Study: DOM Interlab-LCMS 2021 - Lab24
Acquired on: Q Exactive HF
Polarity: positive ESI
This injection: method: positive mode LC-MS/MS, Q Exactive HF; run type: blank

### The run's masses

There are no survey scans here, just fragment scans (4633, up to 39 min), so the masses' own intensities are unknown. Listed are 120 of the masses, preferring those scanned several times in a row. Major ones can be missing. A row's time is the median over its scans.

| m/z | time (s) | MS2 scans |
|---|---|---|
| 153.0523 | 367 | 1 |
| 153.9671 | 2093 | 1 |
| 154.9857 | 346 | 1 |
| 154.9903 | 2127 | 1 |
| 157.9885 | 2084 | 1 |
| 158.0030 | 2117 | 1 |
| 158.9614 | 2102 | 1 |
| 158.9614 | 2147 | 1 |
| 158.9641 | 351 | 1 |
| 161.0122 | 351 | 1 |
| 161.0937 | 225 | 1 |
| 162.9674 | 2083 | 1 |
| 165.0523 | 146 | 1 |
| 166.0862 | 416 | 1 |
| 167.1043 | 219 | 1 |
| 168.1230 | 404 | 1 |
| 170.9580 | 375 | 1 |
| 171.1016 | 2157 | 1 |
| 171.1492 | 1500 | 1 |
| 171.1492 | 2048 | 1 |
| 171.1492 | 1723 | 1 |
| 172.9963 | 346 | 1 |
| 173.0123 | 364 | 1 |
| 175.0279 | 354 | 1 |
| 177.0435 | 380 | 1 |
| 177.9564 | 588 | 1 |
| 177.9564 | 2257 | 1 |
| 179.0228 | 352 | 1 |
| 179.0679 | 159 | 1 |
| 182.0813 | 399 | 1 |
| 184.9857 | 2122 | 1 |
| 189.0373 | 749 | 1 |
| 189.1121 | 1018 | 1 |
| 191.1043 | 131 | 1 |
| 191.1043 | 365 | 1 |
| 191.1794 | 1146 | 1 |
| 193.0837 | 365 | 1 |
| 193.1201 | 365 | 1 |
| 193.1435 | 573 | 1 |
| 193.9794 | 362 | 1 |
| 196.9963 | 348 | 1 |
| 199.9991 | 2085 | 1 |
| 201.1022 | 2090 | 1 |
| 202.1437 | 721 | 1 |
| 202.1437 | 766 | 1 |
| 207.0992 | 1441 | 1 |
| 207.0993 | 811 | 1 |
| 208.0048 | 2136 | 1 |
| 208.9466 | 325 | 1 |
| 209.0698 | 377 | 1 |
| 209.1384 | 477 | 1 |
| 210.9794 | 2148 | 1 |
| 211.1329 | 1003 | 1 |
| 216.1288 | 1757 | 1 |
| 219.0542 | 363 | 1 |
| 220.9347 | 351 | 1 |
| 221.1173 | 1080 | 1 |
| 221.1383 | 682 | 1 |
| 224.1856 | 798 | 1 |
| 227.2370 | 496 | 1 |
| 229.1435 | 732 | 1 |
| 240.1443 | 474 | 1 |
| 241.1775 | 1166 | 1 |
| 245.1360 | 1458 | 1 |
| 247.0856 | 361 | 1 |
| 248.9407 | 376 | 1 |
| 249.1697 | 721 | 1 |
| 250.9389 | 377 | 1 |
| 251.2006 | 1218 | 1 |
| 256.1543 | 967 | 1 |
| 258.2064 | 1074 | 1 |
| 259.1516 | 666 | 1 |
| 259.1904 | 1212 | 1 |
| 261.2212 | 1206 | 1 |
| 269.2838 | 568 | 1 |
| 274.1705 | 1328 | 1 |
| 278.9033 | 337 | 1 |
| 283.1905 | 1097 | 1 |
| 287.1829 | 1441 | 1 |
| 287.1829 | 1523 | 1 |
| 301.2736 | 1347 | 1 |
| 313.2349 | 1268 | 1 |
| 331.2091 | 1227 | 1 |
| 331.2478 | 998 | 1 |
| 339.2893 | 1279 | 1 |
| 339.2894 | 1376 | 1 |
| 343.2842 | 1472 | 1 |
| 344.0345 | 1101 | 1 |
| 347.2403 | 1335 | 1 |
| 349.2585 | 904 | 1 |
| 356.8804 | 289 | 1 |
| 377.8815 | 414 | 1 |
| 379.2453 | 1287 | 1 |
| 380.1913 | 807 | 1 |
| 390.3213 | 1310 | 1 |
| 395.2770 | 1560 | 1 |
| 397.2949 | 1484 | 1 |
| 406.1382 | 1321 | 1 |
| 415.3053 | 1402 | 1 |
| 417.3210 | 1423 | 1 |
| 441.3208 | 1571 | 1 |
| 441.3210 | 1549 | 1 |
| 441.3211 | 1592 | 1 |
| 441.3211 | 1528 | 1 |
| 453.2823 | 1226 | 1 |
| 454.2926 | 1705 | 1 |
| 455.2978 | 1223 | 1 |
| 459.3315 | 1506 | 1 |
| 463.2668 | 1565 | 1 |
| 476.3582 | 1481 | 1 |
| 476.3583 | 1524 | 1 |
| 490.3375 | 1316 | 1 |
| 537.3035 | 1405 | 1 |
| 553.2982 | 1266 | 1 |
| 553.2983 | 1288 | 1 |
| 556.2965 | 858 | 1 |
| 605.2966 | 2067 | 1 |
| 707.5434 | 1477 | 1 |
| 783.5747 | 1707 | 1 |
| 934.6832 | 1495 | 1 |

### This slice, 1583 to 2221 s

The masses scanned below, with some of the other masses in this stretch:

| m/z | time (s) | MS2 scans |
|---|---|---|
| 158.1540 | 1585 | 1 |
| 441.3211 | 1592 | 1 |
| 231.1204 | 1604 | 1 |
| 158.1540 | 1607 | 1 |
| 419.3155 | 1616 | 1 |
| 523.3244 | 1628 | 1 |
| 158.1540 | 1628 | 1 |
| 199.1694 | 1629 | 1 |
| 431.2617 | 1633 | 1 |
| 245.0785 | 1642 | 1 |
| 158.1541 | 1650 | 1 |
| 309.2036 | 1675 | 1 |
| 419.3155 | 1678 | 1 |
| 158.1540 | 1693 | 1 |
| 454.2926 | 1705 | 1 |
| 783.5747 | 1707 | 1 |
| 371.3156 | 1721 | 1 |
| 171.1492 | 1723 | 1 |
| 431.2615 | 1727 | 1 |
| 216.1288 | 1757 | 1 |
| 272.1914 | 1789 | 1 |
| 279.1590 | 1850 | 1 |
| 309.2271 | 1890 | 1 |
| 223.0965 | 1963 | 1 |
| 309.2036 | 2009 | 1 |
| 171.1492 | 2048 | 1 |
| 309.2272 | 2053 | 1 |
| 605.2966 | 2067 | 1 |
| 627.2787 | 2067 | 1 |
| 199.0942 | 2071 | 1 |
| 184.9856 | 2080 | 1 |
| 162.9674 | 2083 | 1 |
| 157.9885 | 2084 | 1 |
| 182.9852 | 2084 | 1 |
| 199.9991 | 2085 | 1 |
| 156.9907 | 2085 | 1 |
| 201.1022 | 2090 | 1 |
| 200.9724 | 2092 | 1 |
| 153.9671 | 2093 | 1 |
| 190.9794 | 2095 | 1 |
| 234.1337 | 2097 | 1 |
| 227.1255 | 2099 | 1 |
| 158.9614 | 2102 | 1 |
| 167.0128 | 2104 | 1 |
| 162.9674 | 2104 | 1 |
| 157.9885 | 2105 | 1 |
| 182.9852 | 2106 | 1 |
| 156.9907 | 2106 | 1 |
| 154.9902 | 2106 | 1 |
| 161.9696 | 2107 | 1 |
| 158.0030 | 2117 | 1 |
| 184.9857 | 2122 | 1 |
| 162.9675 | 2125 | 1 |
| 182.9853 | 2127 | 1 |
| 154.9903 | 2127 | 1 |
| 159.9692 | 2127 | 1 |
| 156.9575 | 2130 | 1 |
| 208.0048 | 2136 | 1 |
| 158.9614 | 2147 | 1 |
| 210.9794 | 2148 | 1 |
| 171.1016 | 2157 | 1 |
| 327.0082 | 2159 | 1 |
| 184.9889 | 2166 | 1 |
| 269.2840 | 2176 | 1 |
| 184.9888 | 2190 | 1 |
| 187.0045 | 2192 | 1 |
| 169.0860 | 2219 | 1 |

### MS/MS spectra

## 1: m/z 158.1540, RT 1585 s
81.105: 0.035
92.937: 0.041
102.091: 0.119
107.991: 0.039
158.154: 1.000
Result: C9H20NO+; most likely C9H19NO as [M+H]+. No structure assigned.
Peak formulas, by exact mass: 158.154 C9H20NO+ (precursor); 102.091 C5H12NO+ loss of C4H8

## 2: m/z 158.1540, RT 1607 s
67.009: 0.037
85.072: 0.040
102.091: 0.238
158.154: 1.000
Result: C9H20NO+; most likely C9H19NO as [M+H]+. No structure assigned.
Peak formulas, by exact mass: 158.154 C9H20NO+ (precursor); 102.091 C5H12NO+ loss of C4H8

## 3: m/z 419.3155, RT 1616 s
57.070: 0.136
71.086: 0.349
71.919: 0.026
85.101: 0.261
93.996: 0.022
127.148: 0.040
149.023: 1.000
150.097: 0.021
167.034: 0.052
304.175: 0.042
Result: Formula only (level 4): ion C26H43O4+; adduct uncertain.
Peak formulas, by exact mass: 167.034 C8H7O4+; 149.023 C8H5O3+; 85.101 C6H13+; 71.086 C5H11+; 57.070 C4H9+

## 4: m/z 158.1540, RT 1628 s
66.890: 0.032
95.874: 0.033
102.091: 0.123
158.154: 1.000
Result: C9H20NO+; most likely C9H19NO as [M+H]+. No structure assigned.
Peak formulas, by exact mass: 158.154 C9H20NO+ (precursor); 102.091 C5H12NO+ loss of C4H8

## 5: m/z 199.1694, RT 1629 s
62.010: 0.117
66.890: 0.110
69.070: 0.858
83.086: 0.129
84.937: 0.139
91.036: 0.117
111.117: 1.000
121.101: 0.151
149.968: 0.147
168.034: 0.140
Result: Ion formula C12H23O2+; adduct and structure open.
Peak formulas, by exact mass: 121.101 C9H13+; 111.117 C8H15+ loss of C4H8O2; 83.086 C6H11+; 69.070 C5H9+

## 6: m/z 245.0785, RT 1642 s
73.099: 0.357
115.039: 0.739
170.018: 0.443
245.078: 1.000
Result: Ion formula C12H14NaO4+; adduct and structure open. Another ion of the same compound would help confirm this.

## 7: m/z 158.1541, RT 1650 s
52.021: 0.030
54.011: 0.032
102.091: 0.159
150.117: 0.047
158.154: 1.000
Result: C9H20NO+; most likely C9H19NO as [M+H]+. No structure assigned.
Peak formulas, by exact mass: 158.154 C9H20NO+ (precursor); 102.091 C5H12NO+ loss of C4H8

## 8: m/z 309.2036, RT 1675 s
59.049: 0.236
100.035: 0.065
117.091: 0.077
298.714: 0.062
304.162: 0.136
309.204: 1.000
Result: Tentative composition C16H30NaO4+.
Peak formulas, by exact mass: 309.204 C16H30NaO4+ (precursor); 117.091 C6H13O2+; 59.049 C3H7O+

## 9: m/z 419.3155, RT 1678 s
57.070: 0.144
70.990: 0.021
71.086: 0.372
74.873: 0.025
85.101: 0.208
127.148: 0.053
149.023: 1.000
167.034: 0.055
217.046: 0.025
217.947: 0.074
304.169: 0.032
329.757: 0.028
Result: Precursor ion composition C26H43O4+; no structure assigned.
Peak formulas, by exact mass: 167.034 C8H7O4+; 149.023 C8H5O3+; 127.148 C9H19+; 85.101 C6H13+; 71.086 C5H11+; 57.070 C4H9+

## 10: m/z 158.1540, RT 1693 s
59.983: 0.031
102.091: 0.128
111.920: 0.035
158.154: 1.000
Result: C9H20NO+; most likely C9H19NO as [M+H]+. No structure assigned.
Peak formulas, by exact mass: 158.154 C9H20NO+ (precursor); 102.091 C5H12NO+ loss of C4H8

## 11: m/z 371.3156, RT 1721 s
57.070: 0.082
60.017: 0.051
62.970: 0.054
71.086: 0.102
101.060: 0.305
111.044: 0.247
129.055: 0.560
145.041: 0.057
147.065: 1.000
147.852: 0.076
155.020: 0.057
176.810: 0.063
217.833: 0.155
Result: C22H42O4, [M+H]+: Di(2-ethylhexyl) adipate or an isomer (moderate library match). CCCCC(CC)COC(=O)CCCCC(=O)OCC(CC)CCCC. (Lipids and lipid-like molecules / Fatty Acyls).
Peak formulas, by exact mass: 147.065 C6H11O4+; 129.055 C6H9O3+; 111.044 C6H7O2+; 101.060 C5H9O2+; 71.086 C5H11+; 57.070 C4H9+

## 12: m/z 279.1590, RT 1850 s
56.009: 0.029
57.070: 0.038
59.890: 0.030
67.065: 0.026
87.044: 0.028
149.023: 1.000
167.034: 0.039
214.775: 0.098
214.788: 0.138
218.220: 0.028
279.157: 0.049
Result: C16H23O4+; most likely C16H22O4 as [M+H]+. No structure assigned. Likely class: Benzene and substituted derivatives.
Peak formulas, by exact mass: 279.157 C16H23O4+ (precursor); 149.023 C8H5O3+

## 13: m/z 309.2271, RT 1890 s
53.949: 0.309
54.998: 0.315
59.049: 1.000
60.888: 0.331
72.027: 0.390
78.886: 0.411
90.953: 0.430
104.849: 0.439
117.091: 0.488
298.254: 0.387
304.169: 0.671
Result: [M+H]+ of C15H32O6; best candidate, uncertain: PPG (5), CC(O)COC(C)COC(C)COC(C)COC(C)CO.

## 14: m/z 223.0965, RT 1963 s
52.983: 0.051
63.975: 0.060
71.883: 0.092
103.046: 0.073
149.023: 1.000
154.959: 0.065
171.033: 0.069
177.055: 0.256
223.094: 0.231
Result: [M+H]+ of C12H14O4; best candidate, uncertain: Diethyl phthalate, CCOC(=O)c1ccccc1C(=O)OCC.
Candidates for C12H14O4 [M+H]+, with the chance of each: Diethyl phthalate, CCOC(=O)c1ccccc1C(=O)OCC 0.61; none of these 0.39
Peak formulas, by exact mass: 223.094 C12H15O4+ (precursor); 177.055 C10H9O3+ loss of C2H6O; 149.023 C8H5O3+ loss of C4H10O

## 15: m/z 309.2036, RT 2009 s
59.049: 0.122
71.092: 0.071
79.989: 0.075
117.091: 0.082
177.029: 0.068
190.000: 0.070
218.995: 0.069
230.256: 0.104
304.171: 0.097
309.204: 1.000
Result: Tentative composition C16H30NaO4+. Another ion of the same compound would help confirm this.

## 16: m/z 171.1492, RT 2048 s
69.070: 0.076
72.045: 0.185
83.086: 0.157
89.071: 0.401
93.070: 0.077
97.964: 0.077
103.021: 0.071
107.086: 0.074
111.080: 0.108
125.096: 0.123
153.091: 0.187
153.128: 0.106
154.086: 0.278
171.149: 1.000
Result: C9H19N2O+; most likely C9H18N2O as [M+H]+. No structure assigned.
Peak formulas, by exact mass: 171.149 C9H19N2O+ (precursor); 125.096 C8H13O+ loss of CH6N2; 111.080 C7H11O+ loss of C2H8N2; 107.086 C8H11+; 93.070 C7H9+; 89.071 C3H9N2O+ loss of C6H10; 83.086 C6H11+ loss of C3H8N2O; 72.045 C3H6NO+ loss of C6H13N; 69.070 C5H9+

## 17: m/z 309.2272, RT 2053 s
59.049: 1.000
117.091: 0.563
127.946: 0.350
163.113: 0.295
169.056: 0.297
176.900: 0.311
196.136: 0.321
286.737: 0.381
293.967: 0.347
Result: [M+H]+ of C15H32O6, probably PPG (5), CC(O)COC(C)COC(C)COC(C)COC(C)CO.

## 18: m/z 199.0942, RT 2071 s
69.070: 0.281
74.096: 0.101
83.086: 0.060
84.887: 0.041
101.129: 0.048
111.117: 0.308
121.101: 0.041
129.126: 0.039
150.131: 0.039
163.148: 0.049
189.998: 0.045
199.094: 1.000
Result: Small ions: 83.086 C6H11+, 69.070 C5H9+. No formula scored well. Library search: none.

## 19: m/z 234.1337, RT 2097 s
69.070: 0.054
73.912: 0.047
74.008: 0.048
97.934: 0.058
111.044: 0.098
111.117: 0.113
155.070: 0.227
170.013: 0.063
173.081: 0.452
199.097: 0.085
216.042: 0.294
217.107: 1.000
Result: Lactone G (AA-DEG), O=C1CCCCC(=O)OCCOCCO1 or a close isomer (C10H16O5, [M+NH4]+).
Candidates for C10H16O5 [M+NH4]+, with the chance of each: Lactone G (AA-DEG), O=C1CCCCC(=O)OCCOCCO1 0.44; none of these 0.56
Peak formulas, by exact mass: 217.107 C10H17O5+ loss of NH3; 199.097 C10H15O4+ loss of H2O + NH3; 173.081 C8H13O4+ loss of C2H7NO; 155.070 C8H11O3+; 111.117 C8H15+; 111.044 C6H7O2+; 69.070 C5H9+

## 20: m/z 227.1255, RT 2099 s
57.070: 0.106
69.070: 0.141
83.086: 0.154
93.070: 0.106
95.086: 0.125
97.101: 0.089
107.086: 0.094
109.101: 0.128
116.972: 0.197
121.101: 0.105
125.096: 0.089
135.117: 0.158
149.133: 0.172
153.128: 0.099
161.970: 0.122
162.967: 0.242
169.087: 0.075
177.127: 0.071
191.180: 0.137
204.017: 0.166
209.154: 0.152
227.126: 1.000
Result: Small ions: 125.096 C8H13O+, 97.101 C7H13+, 83.086 C6H11+, 69.070 C5H9+, 57.070 C4H9+. No formula scored well. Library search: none.

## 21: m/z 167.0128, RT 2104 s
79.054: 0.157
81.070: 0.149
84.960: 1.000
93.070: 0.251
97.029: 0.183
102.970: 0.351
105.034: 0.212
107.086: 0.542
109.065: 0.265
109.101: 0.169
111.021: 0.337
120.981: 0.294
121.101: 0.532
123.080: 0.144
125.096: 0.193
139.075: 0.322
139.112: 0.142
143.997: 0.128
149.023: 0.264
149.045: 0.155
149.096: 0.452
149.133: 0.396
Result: No formula scored well. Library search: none.

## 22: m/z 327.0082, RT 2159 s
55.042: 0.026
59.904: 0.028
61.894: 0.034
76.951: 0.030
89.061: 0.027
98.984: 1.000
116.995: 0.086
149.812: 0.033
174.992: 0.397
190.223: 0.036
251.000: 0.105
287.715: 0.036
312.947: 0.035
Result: Tentative composition C9H19Cl3O4P+.
Candidates for C9H18Cl3O4P [M+H]+, with the chance of each: Tris(2-chloropropyl) phosphate, CC(Cl)COP(=O)(OCC(C)Cl)OCC(C)Cl 0.19; Tris(1-chloro-2-propyl)phosphate, CC(CCl)OP(=O)(OC(C)CCl)OC(C)CCl 0.17; bis(1-chloropropan-2-yl) 2-chloropropyl phosphate, CC(Cl)COP(=O)(OC(C)CCl)OC(C)CCl 0.06; 1-chloropropan-2-yl bis(2-chloropropyl) phosphate, CC(Cl)COP(=O)(OCC(C)Cl)OC(C)CCl 0.04; Tris(3-chloropropyl) phosphate, O=P(OCCCCl)(OCCCCl)OCCCCl 0.04; none of these 0.50

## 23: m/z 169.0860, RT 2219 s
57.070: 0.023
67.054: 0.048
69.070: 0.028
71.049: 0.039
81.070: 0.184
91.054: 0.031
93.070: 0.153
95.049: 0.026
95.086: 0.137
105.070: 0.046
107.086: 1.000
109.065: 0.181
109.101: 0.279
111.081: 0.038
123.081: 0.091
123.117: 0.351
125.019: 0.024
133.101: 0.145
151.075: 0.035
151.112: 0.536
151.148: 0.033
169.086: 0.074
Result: C9H13O3+; most likely C9H12O3 as [M+H]+. No structure assigned.
Peak formulas, by exact mass: 169.086 C9H13O3+ (precursor); 123.081 C8H11O+ loss of CH2O2; 109.065 C7H9O+ loss of C2H4O2; 107.086 C8H11+ loss of CH2O3; 105.070 C8H9+ loss of CH2O2 + H2O; 95.086 C7H11+ loss of C2H2O3; 93.070 C7H9+ loss of C2H4O3; 81.070 C6H9+ loss of C3H4O3; 67.054 C5H7+

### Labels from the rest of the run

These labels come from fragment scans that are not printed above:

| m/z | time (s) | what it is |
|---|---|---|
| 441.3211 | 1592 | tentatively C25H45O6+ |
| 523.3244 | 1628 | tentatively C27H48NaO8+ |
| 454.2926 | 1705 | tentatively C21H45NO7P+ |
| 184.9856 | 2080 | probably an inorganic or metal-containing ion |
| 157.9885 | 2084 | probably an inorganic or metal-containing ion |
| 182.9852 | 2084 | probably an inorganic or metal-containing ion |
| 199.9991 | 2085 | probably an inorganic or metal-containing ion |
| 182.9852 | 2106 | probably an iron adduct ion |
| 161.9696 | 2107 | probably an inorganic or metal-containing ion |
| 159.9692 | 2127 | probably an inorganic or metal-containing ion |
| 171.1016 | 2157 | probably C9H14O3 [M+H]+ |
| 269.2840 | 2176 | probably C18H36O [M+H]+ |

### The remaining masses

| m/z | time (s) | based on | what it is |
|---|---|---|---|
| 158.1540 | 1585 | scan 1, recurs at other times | probably C9H19NO [M+H]+ (perhaps background, or a peak's tail) |
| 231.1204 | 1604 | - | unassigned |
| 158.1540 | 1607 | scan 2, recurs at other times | probably C9H19NO [M+H]+ (perhaps background, or a peak's tail) |
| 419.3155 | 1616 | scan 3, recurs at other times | C26H43O4+ (perhaps background, or a peak's tail) |
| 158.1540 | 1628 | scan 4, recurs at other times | probably C9H19NO [M+H]+ (perhaps background, or a peak's tail) |
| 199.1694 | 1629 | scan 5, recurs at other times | C12H23O2+ (perhaps background, or a peak's tail) |
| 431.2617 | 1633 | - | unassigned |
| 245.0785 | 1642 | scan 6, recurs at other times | probably C12H14NaO4+ (perhaps background, or a peak's tail) |
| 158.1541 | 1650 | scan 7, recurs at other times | probably C9H19NO [M+H]+ (perhaps background, or a peak's tail) |
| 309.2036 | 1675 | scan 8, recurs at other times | tentatively C16H30NaO4+ (perhaps background, or a peak's tail) |
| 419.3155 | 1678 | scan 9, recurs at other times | C26H43O4+ (perhaps background, or a peak's tail) |
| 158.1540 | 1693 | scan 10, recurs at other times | probably C9H19NO [M+H]+ (perhaps background, or a peak's tail) |
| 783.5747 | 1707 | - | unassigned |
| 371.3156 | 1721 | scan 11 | tentatively Di(2-ethylhexyl) adipate or an isomer, C22H42O4 [M+H]+, usually a lab contaminant |
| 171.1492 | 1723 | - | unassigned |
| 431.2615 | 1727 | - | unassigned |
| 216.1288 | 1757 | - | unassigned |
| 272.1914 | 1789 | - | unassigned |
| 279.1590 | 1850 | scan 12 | probably C16H22O4 [M+H]+ |
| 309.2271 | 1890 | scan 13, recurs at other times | tentatively PPG (5), C15H32O6 [M+H]+, usually a lab contaminant (perhaps background, or a peak's tail) |
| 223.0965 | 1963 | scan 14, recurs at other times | tentatively Diethyl phthalate, C12H14O4 [M+H]+, usually a lab contaminant (perhaps background, or a peak's tail) |
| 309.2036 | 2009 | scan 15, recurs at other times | tentatively C16H30NaO4+ (perhaps background, or a peak's tail) |
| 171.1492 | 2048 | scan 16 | probably C9H18N2O [M+H]+ |
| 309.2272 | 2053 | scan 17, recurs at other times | likely PPG (5), C15H32O6 [M+H]+, usually a lab contaminant (perhaps background, or a peak's tail) |
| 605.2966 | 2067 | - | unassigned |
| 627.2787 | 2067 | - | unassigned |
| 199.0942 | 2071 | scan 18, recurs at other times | unassigned (perhaps background, or a peak's tail) |
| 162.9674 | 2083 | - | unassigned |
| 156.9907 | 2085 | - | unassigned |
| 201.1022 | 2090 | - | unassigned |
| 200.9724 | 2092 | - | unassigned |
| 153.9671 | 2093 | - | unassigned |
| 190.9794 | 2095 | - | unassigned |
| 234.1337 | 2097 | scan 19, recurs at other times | Lactone G (AA-DEG) or an isomer, C10H16O5 [M+NH4]+, usually a lab contaminant (perhaps background, or a peak's tail) |
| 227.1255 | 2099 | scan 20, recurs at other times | unassigned (perhaps background, or a peak's tail) |
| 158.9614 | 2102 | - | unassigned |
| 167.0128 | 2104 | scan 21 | unassigned |
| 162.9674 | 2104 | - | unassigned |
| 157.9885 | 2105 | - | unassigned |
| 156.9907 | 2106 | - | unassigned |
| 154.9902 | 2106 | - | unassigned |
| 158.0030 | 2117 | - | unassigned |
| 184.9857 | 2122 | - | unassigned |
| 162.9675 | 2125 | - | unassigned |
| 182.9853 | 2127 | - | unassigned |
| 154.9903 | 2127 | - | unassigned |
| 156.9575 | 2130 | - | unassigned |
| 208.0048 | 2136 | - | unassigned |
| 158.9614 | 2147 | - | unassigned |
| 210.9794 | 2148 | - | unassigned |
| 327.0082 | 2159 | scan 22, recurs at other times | tentatively C9H19Cl3O4P+ (perhaps background, or a peak's tail) |
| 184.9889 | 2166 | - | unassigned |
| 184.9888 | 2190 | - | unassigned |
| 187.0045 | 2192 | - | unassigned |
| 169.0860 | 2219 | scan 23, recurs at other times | probably C9H12O3 [M+H]+ (perhaps background, or a peak's tail) |